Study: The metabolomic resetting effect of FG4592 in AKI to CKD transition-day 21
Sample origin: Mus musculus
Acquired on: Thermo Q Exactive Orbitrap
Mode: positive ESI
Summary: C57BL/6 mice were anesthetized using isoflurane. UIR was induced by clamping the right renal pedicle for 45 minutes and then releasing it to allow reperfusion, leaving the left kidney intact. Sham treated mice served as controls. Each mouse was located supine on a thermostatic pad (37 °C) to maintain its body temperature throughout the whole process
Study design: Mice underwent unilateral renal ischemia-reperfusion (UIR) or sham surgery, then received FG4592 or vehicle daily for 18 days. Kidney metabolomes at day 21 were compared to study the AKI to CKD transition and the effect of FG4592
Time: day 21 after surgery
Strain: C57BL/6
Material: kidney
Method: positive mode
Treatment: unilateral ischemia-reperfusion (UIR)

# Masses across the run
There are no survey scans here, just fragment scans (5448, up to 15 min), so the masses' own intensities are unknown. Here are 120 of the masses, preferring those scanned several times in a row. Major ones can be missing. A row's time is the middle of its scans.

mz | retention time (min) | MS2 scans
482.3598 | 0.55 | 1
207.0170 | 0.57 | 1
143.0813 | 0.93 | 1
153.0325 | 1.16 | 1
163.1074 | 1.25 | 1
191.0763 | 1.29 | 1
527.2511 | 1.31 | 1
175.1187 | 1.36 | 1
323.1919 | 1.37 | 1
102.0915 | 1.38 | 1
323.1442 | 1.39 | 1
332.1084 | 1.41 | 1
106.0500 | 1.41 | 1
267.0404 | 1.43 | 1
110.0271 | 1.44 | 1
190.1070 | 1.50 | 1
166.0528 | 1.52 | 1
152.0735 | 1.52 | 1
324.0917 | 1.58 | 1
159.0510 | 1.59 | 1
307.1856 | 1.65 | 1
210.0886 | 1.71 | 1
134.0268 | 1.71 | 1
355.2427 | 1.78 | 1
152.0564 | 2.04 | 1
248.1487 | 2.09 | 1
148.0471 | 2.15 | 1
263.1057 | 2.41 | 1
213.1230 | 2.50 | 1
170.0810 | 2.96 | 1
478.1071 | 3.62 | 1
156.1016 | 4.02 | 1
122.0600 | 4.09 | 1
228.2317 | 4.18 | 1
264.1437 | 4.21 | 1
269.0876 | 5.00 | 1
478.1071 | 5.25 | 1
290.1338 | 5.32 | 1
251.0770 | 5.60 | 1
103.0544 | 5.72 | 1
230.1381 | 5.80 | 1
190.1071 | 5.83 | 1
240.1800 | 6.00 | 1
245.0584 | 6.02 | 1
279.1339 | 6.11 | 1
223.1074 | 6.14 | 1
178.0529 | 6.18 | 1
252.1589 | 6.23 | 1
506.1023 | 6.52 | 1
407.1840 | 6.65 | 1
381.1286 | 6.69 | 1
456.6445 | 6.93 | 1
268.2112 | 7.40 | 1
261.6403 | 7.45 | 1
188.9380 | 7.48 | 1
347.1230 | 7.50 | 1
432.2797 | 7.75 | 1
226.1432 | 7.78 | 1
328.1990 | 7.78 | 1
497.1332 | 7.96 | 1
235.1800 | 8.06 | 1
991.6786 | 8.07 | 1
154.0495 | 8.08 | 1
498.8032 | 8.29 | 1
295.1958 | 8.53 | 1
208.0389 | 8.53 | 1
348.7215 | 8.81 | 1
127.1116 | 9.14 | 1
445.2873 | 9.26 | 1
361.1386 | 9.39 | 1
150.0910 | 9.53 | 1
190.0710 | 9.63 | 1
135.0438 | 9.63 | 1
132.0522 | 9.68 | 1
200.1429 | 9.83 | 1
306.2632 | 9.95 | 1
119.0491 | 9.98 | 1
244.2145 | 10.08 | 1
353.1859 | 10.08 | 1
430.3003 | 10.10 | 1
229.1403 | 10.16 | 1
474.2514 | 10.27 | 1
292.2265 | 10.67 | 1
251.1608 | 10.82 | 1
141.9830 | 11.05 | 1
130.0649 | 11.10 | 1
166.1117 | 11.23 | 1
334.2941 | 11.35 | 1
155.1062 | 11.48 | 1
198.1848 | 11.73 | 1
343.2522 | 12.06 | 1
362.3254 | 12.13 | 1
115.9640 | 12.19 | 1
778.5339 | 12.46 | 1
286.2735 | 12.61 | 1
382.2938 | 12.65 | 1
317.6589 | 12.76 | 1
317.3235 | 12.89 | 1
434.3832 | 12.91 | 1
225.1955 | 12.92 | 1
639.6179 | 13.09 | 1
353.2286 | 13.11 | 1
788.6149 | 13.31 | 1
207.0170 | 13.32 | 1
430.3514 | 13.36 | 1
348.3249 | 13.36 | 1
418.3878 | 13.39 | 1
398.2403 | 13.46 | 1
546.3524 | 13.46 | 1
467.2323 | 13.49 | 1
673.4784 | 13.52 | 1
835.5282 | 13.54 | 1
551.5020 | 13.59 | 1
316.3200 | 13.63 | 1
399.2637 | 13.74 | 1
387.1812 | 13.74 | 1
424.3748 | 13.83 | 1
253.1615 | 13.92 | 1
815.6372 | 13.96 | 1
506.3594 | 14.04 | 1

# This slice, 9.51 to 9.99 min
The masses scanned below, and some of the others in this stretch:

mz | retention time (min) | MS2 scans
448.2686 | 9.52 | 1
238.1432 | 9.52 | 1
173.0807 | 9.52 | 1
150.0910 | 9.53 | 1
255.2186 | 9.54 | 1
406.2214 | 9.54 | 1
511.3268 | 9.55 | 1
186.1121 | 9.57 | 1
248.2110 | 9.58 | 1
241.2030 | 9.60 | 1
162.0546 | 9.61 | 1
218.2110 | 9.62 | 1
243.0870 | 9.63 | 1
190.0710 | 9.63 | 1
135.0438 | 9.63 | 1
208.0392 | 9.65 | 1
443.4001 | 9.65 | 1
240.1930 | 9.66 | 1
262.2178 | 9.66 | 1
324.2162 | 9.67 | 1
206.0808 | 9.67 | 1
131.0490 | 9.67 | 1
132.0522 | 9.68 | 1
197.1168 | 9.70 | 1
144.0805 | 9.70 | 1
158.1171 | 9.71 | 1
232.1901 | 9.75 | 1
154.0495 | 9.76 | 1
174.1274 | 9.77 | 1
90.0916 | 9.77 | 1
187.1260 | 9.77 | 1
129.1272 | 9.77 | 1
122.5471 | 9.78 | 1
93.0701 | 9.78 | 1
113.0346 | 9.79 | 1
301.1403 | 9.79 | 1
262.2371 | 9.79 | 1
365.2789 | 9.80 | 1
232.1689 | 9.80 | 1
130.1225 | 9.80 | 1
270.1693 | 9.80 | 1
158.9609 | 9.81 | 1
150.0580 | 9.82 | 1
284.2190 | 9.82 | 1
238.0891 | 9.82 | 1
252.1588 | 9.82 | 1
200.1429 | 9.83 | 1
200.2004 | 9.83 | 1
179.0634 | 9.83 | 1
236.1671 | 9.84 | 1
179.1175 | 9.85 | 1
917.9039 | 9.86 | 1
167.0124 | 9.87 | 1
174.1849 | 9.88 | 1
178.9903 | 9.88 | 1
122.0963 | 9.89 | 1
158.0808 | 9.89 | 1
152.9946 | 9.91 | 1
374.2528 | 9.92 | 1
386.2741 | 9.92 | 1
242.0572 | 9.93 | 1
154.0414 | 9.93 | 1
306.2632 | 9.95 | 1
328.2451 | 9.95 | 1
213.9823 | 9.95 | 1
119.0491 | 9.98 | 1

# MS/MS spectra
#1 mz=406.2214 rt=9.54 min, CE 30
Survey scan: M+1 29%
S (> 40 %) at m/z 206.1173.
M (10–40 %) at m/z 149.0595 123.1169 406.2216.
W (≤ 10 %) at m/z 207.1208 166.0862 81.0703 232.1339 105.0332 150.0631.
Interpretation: Best ion formula, uncertain: C22H32NO6+. Confidence 0.77.
Peak formulas, by exact mass: 81.0703 = C6H9+; 123.1169 = C9H15+; 149.0595 = C9H9O2+; 166.0862 = C9H12NO2+; 206.1173 = C12H16NO2+; 406.2216 = C22H32NO6+ precursor

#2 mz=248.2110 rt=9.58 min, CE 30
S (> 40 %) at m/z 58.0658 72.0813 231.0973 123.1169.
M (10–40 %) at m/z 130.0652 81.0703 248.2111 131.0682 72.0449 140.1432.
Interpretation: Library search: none. No formula scored well. Low-mass fragments fit 140.1432 C9H18N+, 123.1169 C9H15+, 81.0703 C6H9+, 72.0813 C4H10N+.

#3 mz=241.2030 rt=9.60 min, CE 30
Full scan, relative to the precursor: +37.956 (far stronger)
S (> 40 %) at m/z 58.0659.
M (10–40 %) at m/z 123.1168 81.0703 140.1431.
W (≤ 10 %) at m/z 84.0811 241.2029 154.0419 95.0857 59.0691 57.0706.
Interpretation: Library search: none. No formula scored well. Low-mass fragments fit 140.1431 C9H18N+, 84.0811 C5H10N+.

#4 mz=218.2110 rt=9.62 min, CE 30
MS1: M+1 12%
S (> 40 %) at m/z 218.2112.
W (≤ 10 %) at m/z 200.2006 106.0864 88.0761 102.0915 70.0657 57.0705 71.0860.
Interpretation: The ion is C12H28NO2+. Confidence 1.00.
Peak formulas, by exact mass: 57.0705 = C4H9+ (C8H19NO2 lost); 70.0657 = C4H8N+; 71.0860 = C5H11+ (C7H17NO2 lost); 88.0761 = C4H10NO+ (C8H18O lost); 102.0915 = C5H12NO+ (C7H16O lost); 106.0864 = C4H12NO2+ (C8H16 lost); 200.2006 = C12H26NO+ (H2O lost); 218.2112 = C12H28NO2+ precursor

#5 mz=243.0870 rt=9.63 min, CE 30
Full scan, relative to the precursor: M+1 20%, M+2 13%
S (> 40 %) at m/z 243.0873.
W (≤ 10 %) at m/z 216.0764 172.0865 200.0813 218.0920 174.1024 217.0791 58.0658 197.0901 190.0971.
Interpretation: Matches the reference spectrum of lumichrome. Formula C12H10N4O2, ion [M+H]+, structure Cc1cc2nc3nc(O)nc(O)c3nc2cc1C.
Peak formulas, by exact mass: 172.0865 = C10H10N3+ (C2HNO2 lost); 200.0813 = C11H10N3O+ (HNCO lost); 216.0764 = C11H10N3O2+ (HCN lost); 243.0873 = C12H11N4O2+ precursor

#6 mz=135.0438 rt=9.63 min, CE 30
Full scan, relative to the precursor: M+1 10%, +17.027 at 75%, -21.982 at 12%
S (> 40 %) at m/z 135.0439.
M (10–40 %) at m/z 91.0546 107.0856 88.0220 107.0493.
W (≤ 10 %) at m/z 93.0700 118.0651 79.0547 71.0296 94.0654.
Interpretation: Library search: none. No formula scored well. Losses from the precursor: CO to 107.0493, CO2 to 91.0546. Low-mass fragments fit 107.0493 C7H7O+, 91.0546 C7H7+, 79.0547 C6H7+. Often a marker: 91.0546 (benzyl or tropylium); isomers are possible.

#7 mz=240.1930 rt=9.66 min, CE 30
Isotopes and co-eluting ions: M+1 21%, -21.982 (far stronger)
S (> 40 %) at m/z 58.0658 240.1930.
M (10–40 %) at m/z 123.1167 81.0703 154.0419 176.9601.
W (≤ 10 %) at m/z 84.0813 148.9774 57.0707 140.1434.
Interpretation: [M+Na]+ of C12H27NO2; best candidate, uncertain: 2-[2-hydroxyethyl(octyl)amino]ethanol, CCCCCCCCN(CCO)CCO. Another ion of the same compound would help confirm this. Confidence 0.54.
Peak formulas, by exact mass: 57.0707 = C4H9+ (C8H18NNaO2 lost); 58.0658 = C3H8N+ (C9H19NaO2 lost); 81.0703 = C6H9+; 84.0813 = C5H10N+; 123.1167 = C9H15+; 240.1930 = C12H27NNaO2+ precursor

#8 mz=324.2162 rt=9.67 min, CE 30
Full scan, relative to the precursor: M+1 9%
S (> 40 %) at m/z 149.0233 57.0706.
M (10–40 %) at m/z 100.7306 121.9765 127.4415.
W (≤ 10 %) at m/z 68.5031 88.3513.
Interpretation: The ion is C18H30NO4+. Confidence 0.92.
Ranked candidates for C18H26O4 [M+NH4]+: 4-decoxycarbonylbenzoic acid, CCCCCCCCCCOC(=O)c1ccc(C(=O)O)cc1 (in silico) (0.07); Decyl hydrogen phthalate, CCCCCCCCCCOC(=O)c1ccccc1C(=O)O (0.03); Monoisodecyl phthalate, CC(C)CCCCCCCOC(=O)c1ccccc1C(=O)O (0.03); not listed (0.87)
Peak formulas, by exact mass: 57.0706 = C4H9+; 149.0233 = C8H5O3+

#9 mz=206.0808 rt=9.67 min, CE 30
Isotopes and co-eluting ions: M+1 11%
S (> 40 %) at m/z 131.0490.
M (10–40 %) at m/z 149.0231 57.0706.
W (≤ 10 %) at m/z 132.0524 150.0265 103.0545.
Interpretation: The ion is C11H12NO3+. Confidence 1.00.
Peak formulas, by exact mass: 131.0490 = C9H7O+ (C2H5NO2 lost); 149.0231 = C8H5O3+ (C3H7N lost)

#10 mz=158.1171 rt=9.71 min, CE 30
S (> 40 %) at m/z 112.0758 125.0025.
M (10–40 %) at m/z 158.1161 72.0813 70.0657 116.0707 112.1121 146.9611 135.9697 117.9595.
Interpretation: C8H16NO2+; most likely C8H15NO2 as [M+H]+. No structure assigned. Confidence 0.94.
Peak formulas, by exact mass: 70.0657 = C4H8N+ (C4H8O2 lost); 72.0813 = C4H10N+ (C4H6O2 lost); 112.0758 = C6H10NO+ (C2H6O lost); 112.1121 = C7H14N+ (CH2O2 lost); 116.0707 = C5H10NO2+ (C3H6 lost); 158.1161 = C8H16NO2+ precursor

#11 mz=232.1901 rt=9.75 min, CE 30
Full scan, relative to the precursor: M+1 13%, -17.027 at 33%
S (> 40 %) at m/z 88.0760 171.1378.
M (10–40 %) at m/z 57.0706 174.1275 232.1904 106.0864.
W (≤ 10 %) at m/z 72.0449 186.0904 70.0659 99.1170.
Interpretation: [M+H]+ of C12H25NO3; best candidate, uncertain: N,N-bis(2-hydroxyethyl)octanamide, CCCCCCCC(=O)N(CCO)CCO. Confidence 0.66. Likely class: Fatty Acyls.
Ranked candidates for C12H25NO3 [M+H]+: N,N-bis(2-hydroxyethyl)octanamide, CCCCCCCC(=O)N(CCO)CCO (0.66); not listed (0.34)
Peak formulas, by exact mass: 57.0706 = C4H9+ (C8H17NO3 lost); 70.0659 = C4H8N+ (C8H18O3 lost); 72.0449 = C3H6NO+ (C9H20O2 lost); 88.0760 = C4H10NO+ (C8H16O2 lost); 106.0864 = C4H12NO2+ (C8H14O lost); 171.1378 = C10H19O2+ (C2H7NO lost); 232.1904 = C12H26NO3+ precursor

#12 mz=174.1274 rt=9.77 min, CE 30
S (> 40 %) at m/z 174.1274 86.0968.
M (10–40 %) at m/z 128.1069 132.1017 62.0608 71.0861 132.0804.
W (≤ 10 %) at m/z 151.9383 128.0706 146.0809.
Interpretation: Best ion formula, uncertain: C12H16N+. The spectrum may be mixed.

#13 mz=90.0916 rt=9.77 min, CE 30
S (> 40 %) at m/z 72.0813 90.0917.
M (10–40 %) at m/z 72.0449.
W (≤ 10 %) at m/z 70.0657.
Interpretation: Likely Dimethylethanolamine, CN(C)CCO (C4H11NO, [M+H]+). Confidence 0.76. The spectrum may be mixed.
Ranked candidates for C4H11NO [M+H]+: Dimethylethanolamine, CN(C)CCO (0.76); not listed (0.24)
Peak formulas, by exact mass: 72.0813 = C4H10N+ (H2O lost); 90.0917 = C4H12NO+ precursor

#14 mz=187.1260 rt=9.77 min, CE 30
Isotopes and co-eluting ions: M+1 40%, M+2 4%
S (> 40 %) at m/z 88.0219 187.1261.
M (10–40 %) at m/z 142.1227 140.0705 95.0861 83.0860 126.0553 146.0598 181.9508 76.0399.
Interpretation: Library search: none. No formula scored well. Low-mass fragments fit 95.0861 C7H11+, 83.0860 C6H11+.

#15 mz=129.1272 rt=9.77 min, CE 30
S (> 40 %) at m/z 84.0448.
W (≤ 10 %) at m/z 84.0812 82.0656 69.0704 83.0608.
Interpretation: Best ion formula, uncertain: C8H17O+. Another ion of the same compound would help confirm this. Some main peaks are unassigned, so the spectrum may be mixed. The spectrum may be mixed.

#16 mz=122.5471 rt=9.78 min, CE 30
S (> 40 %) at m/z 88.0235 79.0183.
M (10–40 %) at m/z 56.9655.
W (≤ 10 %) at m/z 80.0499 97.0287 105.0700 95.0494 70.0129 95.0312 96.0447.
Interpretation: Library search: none. No formula scored well. The spectrum may be mixed.

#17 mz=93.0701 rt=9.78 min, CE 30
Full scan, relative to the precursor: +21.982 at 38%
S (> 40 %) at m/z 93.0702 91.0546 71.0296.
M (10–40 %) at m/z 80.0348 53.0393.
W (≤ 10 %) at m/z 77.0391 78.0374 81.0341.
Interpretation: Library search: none. No formula scored well. Low-mass fragments fit 91.0546 C7H7+, 77.0391 C6H5+. Often a marker: 91.0546 (benzyl or tropylium); isomers are possible.

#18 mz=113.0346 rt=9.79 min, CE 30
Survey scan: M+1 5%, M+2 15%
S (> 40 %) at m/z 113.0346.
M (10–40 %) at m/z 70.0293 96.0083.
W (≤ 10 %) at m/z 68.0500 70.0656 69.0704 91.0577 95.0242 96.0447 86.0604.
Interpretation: [M+H]+ of C4H4N2O2; best candidate, uncertain: Uracil, O=c1cc[nH]c(=O)[nH]1. Confidence 0.56.
Ranked candidates for C4H4N2O2 [M+H]+: Uracil, O=c1cc[nH]c(=O)[nH]1 (0.56); not listed (0.44)
Peak formulas, by exact mass: 70.0293 = C3H4NO+ (HNCO lost); 95.0242 = C4H3N2O+ (H2O lost); 96.0083 = C4H2NO2+ (NH3 lost); 113.0346 = C4H5N2O2+ precursor

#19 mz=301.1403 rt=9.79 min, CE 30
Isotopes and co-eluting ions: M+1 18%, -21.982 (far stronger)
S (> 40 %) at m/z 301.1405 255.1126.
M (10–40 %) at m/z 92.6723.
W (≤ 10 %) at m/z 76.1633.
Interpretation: Best ion formula, uncertain: C16H22NaO4+. A better scan would help confirm this.

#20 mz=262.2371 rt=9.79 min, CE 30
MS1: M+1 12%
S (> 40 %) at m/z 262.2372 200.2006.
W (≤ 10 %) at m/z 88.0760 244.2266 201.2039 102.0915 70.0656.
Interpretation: Likely 2-[2-(2-hydroxyethoxy)ethyl-octylamino]ethanol, CCCCCCCCN(CCO)CCOCCO (C14H31NO3, [M+H]+). Confidence 0.70.
Ranked candidates for C14H31NO3 [M+H]+: 2-[2-(2-hydroxyethoxy)ethyl-octylamino]ethanol, CCCCCCCCN(CCO)CCOCCO (0.70); not listed (0.30)
Peak formulas, by exact mass: 88.0760 = C4H10NO+ (C10H22O2 lost); 102.0915 = C5H12NO+ (C9H20O2 lost); 200.2006 = C12H26NO+ from *CCN(CCO)CCCCCCCC; 244.2266 = C14H30NO2+ (H2O lost); 262.2372 = C14H32NO3+ precursor

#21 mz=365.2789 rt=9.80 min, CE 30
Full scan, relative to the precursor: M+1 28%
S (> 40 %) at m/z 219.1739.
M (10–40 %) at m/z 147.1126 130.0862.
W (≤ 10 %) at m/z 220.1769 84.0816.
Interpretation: C21H37N2O3+; most likely C21H36N2O3 as [M+H]+. No structure assigned. Confidence 0.99.
Ranked candidates for C21H36N2O3 [M+H]+: CC(C)(C)c1cc(CNCCCCC(N)C(=O)O)cc(C(C)(C)C)c1O (in silico) (0.20); not listed (0.80)
Peak formulas, by exact mass: 130.0862 = C6H12NO2+; 147.1126 = C6H15N2O2+; 219.1739 = C15H23O+ (C6H14N2O2 lost)

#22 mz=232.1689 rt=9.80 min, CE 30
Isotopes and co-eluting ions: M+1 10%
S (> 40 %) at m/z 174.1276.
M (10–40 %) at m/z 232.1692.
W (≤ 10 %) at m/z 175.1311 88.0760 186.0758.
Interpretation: The ion is C15H22NO+. Confidence 0.96.
Peak formulas, by exact mass: 174.1276 = C12H16N+ (C3H6O lost); 232.1692 = C15H22NO+ precursor

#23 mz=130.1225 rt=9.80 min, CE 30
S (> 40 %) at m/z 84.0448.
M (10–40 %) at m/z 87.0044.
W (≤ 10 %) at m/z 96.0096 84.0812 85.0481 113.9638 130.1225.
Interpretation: Best ion formula, uncertain: C7H16NO+. Some main peaks are unassigned, so the spectrum may be mixed. The spectrum may be mixed.

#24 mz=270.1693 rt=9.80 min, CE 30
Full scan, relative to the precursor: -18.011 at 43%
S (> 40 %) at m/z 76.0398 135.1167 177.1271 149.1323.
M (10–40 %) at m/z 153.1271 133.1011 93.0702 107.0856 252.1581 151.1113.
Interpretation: C14H24NO4+; most likely C14H23NO4 as [M+H]+. No structure assigned. Confidence 0.71. Likely class: Carboxylic acids and derivatives.
Ranked candidates for C14H23NO4 [M+H]+: CCCCCC1C(=O)CCC1CC(=O)NCC(=O)O (in silico) (0.12); not listed (0.88)
Peak formulas, by exact mass: 76.0398 = C2H6NO2+ (C12H18O2 lost); 93.0702 = C7H9+ (C7H15NO4 lost); 107.0856 = C8H11+ (C6H13NO4 lost); 133.1011 = C10H13+ (C4H11NO4 lost); 135.1167 = C10H15+ (C4H9NO4 lost); 149.1323 = C11H17+ (C3H7NO4 lost); 151.1113 = C10H15O+ (C4H9NO3 lost); 153.1271 = C10H17O+ (C4H7NO3 lost); 177.1271 = C12H17O+ (C2H7NO3 lost)

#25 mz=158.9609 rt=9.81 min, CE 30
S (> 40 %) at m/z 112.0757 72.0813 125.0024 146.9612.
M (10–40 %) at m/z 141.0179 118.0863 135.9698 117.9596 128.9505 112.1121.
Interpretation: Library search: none. No formula scored well. Losses from the precursor: CH2O to 128.9505.

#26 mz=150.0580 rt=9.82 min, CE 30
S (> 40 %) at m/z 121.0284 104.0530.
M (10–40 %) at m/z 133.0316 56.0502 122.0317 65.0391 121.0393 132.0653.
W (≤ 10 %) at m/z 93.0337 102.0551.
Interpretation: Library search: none. No formula scored well. Losses from the precursor: CH2O2 to 104.0530. Low-mass fragments fit 102.0551 C4H8NO2+. The spectrum may be mixed.

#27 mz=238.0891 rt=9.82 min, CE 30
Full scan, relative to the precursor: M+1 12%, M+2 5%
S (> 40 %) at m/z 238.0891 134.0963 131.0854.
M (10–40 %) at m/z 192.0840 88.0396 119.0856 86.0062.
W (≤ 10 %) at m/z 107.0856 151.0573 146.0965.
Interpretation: C12H16NO2S+; most likely C12H15NO2S as [M+H]+. No structure assigned. Confidence 0.99. Likely class: Carboxylic acids and derivatives.
Peak formulas, by exact mass: 86.0062 = C3H4NS+ (C9H12O2 lost); 88.0396 = C3H6NO2+ (C9H10S lost); 107.0856 = C8H11+ (C4H5NO2S lost); 119.0856 = C9H11+ (C3H5NO2S lost); 131.0854 = C10H11+ (C2H5NO2S lost); 134.0963 = C9H12N+ (C3H4O2S lost); 146.0965 = C10H12N+ (C2H4O2S lost); 151.0573 = C9H11S+ (C3H5NO2 lost); 192.0840 = C11H14NS+ (CH2O2 lost); 238.0891 = C12H16NO2S+ precursor

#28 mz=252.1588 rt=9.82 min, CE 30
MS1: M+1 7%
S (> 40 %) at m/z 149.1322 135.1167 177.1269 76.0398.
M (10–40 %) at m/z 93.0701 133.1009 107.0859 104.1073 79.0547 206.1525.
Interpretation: Appears at about the same time as scan 24, and together they fit one molecule, C14H23NO4, as [M+H]+ there and [M+H-H2O]+ here. The ion is then C14H22NO3+.
Peak formulas, by exact mass: 76.0398 = C2H6NO2+ (C12H16O lost); 79.0547 = C6H7+ (C8H15NO3 lost); 93.0701 = C7H9+ (C7H13NO3 lost); 104.1073 = C5H14NO+ (C9H8O2 lost); 107.0859 = C8H11+ (C6H11NO3 lost); 133.1009 = C10H13+ (C4H9NO3 lost); 135.1167 = C10H15+ (C4H7NO3 lost); 149.1322 = C11H17+ (C3H5NO3 lost); 177.1269 = C12H17O+ (C2H5NO2 lost)

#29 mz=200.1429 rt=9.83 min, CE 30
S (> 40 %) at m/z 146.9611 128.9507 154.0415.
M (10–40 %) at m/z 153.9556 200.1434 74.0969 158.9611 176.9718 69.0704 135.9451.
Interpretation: Likely inorganic or metal-containing ion. A better scan would help confirm this. Confidence 0.78. The spectrum may be mixed.

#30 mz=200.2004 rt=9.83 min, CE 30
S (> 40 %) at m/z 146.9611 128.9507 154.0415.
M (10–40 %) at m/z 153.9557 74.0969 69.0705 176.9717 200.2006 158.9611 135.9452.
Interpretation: C12H26NO+; most likely C12H25NO as [M+H]+. No structure assigned. Some main peaks are unassigned, so the spectrum may be mixed. The spectrum may be mixed.

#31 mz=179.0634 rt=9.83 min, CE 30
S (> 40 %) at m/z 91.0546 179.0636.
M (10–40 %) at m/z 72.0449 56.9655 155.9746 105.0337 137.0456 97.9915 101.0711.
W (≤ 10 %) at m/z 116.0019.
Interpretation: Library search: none. No formula scored well. Low-mass fragments fit 91.0546 C7H7+. Often a marker: 91.0546 (benzyl or tropylium); isomers are possible. The spectrum may be mixed.

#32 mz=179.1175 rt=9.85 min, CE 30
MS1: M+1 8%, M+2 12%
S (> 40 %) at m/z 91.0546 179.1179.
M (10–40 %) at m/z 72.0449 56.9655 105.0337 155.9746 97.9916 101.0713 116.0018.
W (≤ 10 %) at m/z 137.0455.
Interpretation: The ion is C10H15N2O+. Confidence 0.96.
Peak formulas, by exact mass: 72.0449 = C3H6NO+ (C7H9N lost); 91.0546 = C7H7+ (C3H8N2O lost); 101.0713 = C4H9N2O+ (C6H6 lost); 105.0337 = C7H5O+ (C3H10N2 lost); 179.1179 = C10H15N2O+ precursor

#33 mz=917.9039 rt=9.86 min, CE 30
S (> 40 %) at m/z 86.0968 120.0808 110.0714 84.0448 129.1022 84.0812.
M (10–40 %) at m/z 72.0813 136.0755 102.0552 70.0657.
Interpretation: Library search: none. No formula scored well. Low-mass fragments fit 136.0755 C8H10NO+, 129.1022 C6H13N2O+, 120.0808 C8H10N+, 110.0714 C5H8N3+, 102.0552 C4H8NO2+, 86.0968 C5H12N+, 84.0812 C5H10N+, 84.0448 C4H6NO+, 72.0813 C4H10N+, 70.0657 C4H8N+. Often a marker: 136.0755 (tyrosine immonium), 120.0808 (phenylalanine immonium), 110.0714 (histidine immonium); isomers are possible. The spectrum may be mixed.

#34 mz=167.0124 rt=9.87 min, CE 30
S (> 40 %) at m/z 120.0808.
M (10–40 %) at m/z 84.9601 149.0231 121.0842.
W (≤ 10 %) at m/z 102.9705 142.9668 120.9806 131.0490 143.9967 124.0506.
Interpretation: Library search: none. No formula scored well. The spectrum may be mixed.

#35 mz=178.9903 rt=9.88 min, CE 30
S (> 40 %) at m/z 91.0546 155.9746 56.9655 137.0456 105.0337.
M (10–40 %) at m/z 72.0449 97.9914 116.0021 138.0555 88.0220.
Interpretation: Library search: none. No formula scored well. The spectrum may be mixed.

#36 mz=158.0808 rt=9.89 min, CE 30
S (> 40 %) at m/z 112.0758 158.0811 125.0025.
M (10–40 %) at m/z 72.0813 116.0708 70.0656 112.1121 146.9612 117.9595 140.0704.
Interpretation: The ion is C7H12NO3+. Confidence 1.00.
Ranked candidates for C7H11NO3 [M+H]+: N-acetylproline, CC(=O)N1CCCC1C(=O)O (0.26); not listed (0.74)
Peak formulas, by exact mass: 70.0656 = C4H8N+ (C3H4O3 lost); 72.0813 = C4H10N+ (C3H2O3 lost); 112.0758 = C6H10NO+ (CH2O2 lost); 116.0708 = C5H10NO2+ (C2H2O lost); 140.0704 = C7H10NO2+ (H2O lost); 158.0811 = C7H12NO3+ precursor

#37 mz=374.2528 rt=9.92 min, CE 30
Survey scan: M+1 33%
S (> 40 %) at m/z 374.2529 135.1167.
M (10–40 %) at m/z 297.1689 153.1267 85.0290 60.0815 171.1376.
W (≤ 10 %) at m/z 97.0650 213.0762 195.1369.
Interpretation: Fragments are those of a acylcarnitine. Mass fits CAR 12:1;O2, C19H35NO6, as [M+H]+.
Peak formulas, by exact mass: 60.0815 = C3H10N+; 85.0290 = C4H5O2+; 97.0650 = C6H9O+; 135.1167 = C10H15+; 153.1267 = C10H17O+; 171.1376 = C10H19O2+; 374.2529 = C19H36NO6+ precursor

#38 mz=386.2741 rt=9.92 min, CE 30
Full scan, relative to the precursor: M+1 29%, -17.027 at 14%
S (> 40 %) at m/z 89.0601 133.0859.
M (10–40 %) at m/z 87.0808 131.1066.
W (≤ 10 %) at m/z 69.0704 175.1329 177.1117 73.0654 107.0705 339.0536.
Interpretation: [M+NH4]+ of C17H36O8; best candidate, uncertain: CCCOCCOCCOCCOCCOCCOCCOCCO. Confidence 0.62.
Ranked candidates for C17H36O8 [M+NH4]+: CCCOCCOCCOCCOCCOCCOCCOCCO (0.62); CC(C)OCCOCCOCCOCCOCCOCCOCCO (0.06); not listed (0.32)
Peak formulas, by exact mass: 69.0704 = C5H9+; 87.0808 = C5H11O+; 89.0601 = C4H9O2+; 131.1066 = C7H15O2+; 133.0859 = C6H13O3+; 175.1329 = C9H19O3+

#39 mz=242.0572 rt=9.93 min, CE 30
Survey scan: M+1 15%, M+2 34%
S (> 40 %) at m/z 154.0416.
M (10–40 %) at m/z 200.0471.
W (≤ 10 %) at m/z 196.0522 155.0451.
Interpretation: C11H13ClNO3+; most likely C11H12ClNO3 as [M+H]+. No structure assigned. Confidence 0.99.
Ranked candidates for C11H12ClNO3 [M+H]+: N-acetyl-4-chlorophenylalanine, CC(=O)NC(Cc1ccc(Cl)cc1)C(=O)O (0.19); 2-acetamido-3-(3-chlorophenyl)propanoic acid, CC(=O)NC(Cc1cccc(Cl)c1)C(=O)O (0.09); 2-acetamido-3-(2-chlorophenyl)propanoic acid, CC(=O)NC(Cc1ccccc1Cl)C(=O)O (0.07); not listed (0.65)
Peak formulas, by exact mass: 154.0416 = C8H9ClN+ (C3H4O3 lost); 196.0522 = C10H11ClNO+ (CH2O2 lost); 200.0471 = C9H11ClNO2+ (C2H2O lost)

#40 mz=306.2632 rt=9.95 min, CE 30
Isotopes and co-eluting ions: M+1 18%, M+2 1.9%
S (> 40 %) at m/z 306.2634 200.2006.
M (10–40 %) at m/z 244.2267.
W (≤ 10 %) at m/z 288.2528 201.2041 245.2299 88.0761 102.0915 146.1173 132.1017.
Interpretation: [M+H]+ of C16H35NO4; best candidate, uncertain: 2-[2-[2-(2-hydroxyethoxy)ethyl-octylamino]ethoxy]ethanol, CCCCCCCCN(CCOCCO)CCOCCO. Confidence 0.57.
Ranked candidates for C16H35NO4 [M+H]+: 2-[2-[2-(2-hydroxyethoxy)ethyl-octylamino]ethoxy]ethanol, CCCCCCCCN(CCOCCO)CCOCCO (0.57); not listed (0.43)
Peak formulas, by exact mass: 88.0761 = C4H10NO+; 200.2006 = C12H26NO+ (C4H10O3 lost); 244.2267 = C14H30NO2+ (C2H6O2 lost); 288.2528 = C16H34NO3+ (H2O lost); 306.2634 = C16H36NO4+ precursor

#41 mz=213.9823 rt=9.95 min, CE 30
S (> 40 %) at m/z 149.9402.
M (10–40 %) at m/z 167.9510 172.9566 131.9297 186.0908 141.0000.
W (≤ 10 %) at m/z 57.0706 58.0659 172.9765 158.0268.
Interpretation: Likely iron adduct ion: FeC6H9N3Cl+. Confidence 0.69. The spectrum may be mixed.

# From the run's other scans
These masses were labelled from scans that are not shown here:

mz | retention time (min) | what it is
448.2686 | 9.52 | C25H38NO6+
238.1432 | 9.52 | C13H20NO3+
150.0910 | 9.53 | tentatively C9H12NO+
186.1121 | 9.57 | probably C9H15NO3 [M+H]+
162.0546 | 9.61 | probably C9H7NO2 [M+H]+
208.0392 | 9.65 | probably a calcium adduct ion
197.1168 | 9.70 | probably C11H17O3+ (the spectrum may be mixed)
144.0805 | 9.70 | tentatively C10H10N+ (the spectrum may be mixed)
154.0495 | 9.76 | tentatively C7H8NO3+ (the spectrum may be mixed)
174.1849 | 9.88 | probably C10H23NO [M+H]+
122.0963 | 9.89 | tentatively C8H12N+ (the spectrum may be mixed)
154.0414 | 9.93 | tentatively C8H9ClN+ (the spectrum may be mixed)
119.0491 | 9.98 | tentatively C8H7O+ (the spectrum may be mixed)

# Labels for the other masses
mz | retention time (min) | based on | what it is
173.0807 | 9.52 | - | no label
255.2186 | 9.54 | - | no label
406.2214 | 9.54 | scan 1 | tentatively C22H32NO6+
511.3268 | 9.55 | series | likely an ethoxylated polymer, in a series with steps of C2H4O
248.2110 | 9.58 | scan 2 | no label
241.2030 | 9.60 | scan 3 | no label
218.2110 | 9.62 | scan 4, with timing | probably [M+H]+ of the molecule that gives 240.1930 (tentatively 2-[2-hydroxyethyl(octyl)amino]ethanol), usually a lab contaminant
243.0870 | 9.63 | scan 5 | putatively lumichrome, C12H10N4O2 [M+H]+
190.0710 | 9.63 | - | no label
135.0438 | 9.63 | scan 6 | no label
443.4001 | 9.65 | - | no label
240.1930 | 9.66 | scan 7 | tentatively 2-[2-hydroxyethyl(octyl)amino]ethanol, C12H27NO2 [M+Na]+, usually a lab contaminant
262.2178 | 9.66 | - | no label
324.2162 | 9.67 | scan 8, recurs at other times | C18H30NO4+ (perhaps background, or a peak's tail)
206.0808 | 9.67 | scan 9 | C11H12NO3+
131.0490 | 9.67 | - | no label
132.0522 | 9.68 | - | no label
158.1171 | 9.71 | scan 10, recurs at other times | probably C8H15NO2 [M+H]+ (perhaps background, or a peak's tail)
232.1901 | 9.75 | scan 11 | tentatively N,N-bis(2-hydroxyethyl)octanamide, C12H25NO3 [M+H]+, usually a lab contaminant
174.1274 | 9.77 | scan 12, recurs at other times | tentatively C12H16N+ (the spectrum may be mixed) (perhaps background, or a peak's tail)
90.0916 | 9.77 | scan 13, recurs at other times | likely Dimethylethanolamine, C4H11NO [M+H]+ (the spectrum may be mixed) (perhaps background, or a peak's tail)
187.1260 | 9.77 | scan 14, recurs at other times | no label (perhaps background, or a peak's tail)
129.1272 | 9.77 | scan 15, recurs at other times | tentatively C8H17O+ (the spectrum may be mixed) (perhaps background, or a peak's tail)
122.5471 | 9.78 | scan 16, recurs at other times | no label (perhaps background, or a peak's tail)
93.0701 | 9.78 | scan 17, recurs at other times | no label (perhaps background, or a peak's tail)
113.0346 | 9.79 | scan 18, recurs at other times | tentatively Uracil, C4H4N2O2 [M+H]+ (perhaps background, or a peak's tail)
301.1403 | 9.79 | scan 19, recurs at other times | tentatively C16H22NaO4+ (perhaps background, or a peak's tail)
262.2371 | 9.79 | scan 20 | likely 2-[2-(2-hydroxyethoxy)ethyl-octylamino]ethanol, C14H31NO3 [M+H]+, usually a lab contaminant
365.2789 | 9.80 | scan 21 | probably C21H36N2O3 [M+H]+
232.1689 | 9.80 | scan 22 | C15H22NO+
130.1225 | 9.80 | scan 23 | tentatively C7H16NO+ (the spectrum may be mixed)
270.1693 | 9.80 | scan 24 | probably C14H23NO4 [M+H]+
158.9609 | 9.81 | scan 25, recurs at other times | no label (perhaps background, or a peak's tail)
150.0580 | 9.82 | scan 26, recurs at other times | no label (perhaps background, or a peak's tail)
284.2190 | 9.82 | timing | probably [M+Na]+ of the molecule that gives 262.2371 (C14H31NO3), usually a lab contaminant
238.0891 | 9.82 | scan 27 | probably C12H15NO2S [M+H]+
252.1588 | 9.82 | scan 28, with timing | probably [M+H-H2O]+ of the molecule that gives 270.1693 (C14H23NO4)
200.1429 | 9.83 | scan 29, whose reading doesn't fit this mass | no label
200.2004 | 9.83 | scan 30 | probably C12H25NO [M+H]+ (the spectrum may be mixed)
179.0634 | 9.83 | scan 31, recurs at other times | no label (perhaps background, or a peak's tail)
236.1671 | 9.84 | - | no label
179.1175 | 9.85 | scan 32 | C10H15N2O+
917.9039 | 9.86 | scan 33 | no label
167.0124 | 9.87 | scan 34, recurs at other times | no label (perhaps background, or a peak's tail)
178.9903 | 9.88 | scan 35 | no label
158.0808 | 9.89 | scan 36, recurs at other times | C7H12NO3+ (perhaps background, or a peak's tail)
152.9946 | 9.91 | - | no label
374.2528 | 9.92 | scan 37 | CAR 12:1;O2, C19H35NO6 [M+H]+
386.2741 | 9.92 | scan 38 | tentatively CCCOCCOCCOCCOCCOCCOCCOCCO, C17H36O8 [M+NH4]+, usually a lab contaminant
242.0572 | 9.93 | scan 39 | probably C11H12ClNO3 [M+H]+
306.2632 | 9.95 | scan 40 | tentatively 2-[2-[2-(2-hydroxyethoxy)ethyl-octylamino]ethoxy]ethanol, C16H35NO4 [M+H]+, usually a lab contaminant
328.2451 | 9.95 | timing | probably [M+Na]+ of the molecule that gives 306.2632 (C16H35NO4), usually a lab contaminant
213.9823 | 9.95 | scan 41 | probably an iron adduct ion

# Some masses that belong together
- At 9.66 min, 2 masses probably come from one molecule, tentatively 2-[2-hydroxyethyl(octyl)amino]ethanol (C12H27NO2), usually a lab contaminant: 240.1930 [M+Na]+ and 218.2110 [M+H]+.
- At 9.79 min, 2 masses probably come from one molecule, likely 2-[2-(2-hydroxyethoxy)ethyl-octylamino]ethanol (C14H31NO3), usually a lab contaminant: 262.2371 [M+H]+ and 284.2190 [M+Na]+.
- At 9.80 min, 2 masses probably come from one molecule, C14H23NO4: 270.1693 [M+H]+ and 252.1588 [M+H-H2O]+.
- At 9.95 min, 2 masses probably come from one molecule, tentatively 2-[2-[2-(2-hydroxyethoxy)ethyl-octylamino]ethoxy]ethanol (C16H35NO4), usually a lab contaminant: 306.2632 [M+H]+ and 328.2451 [M+Na]+.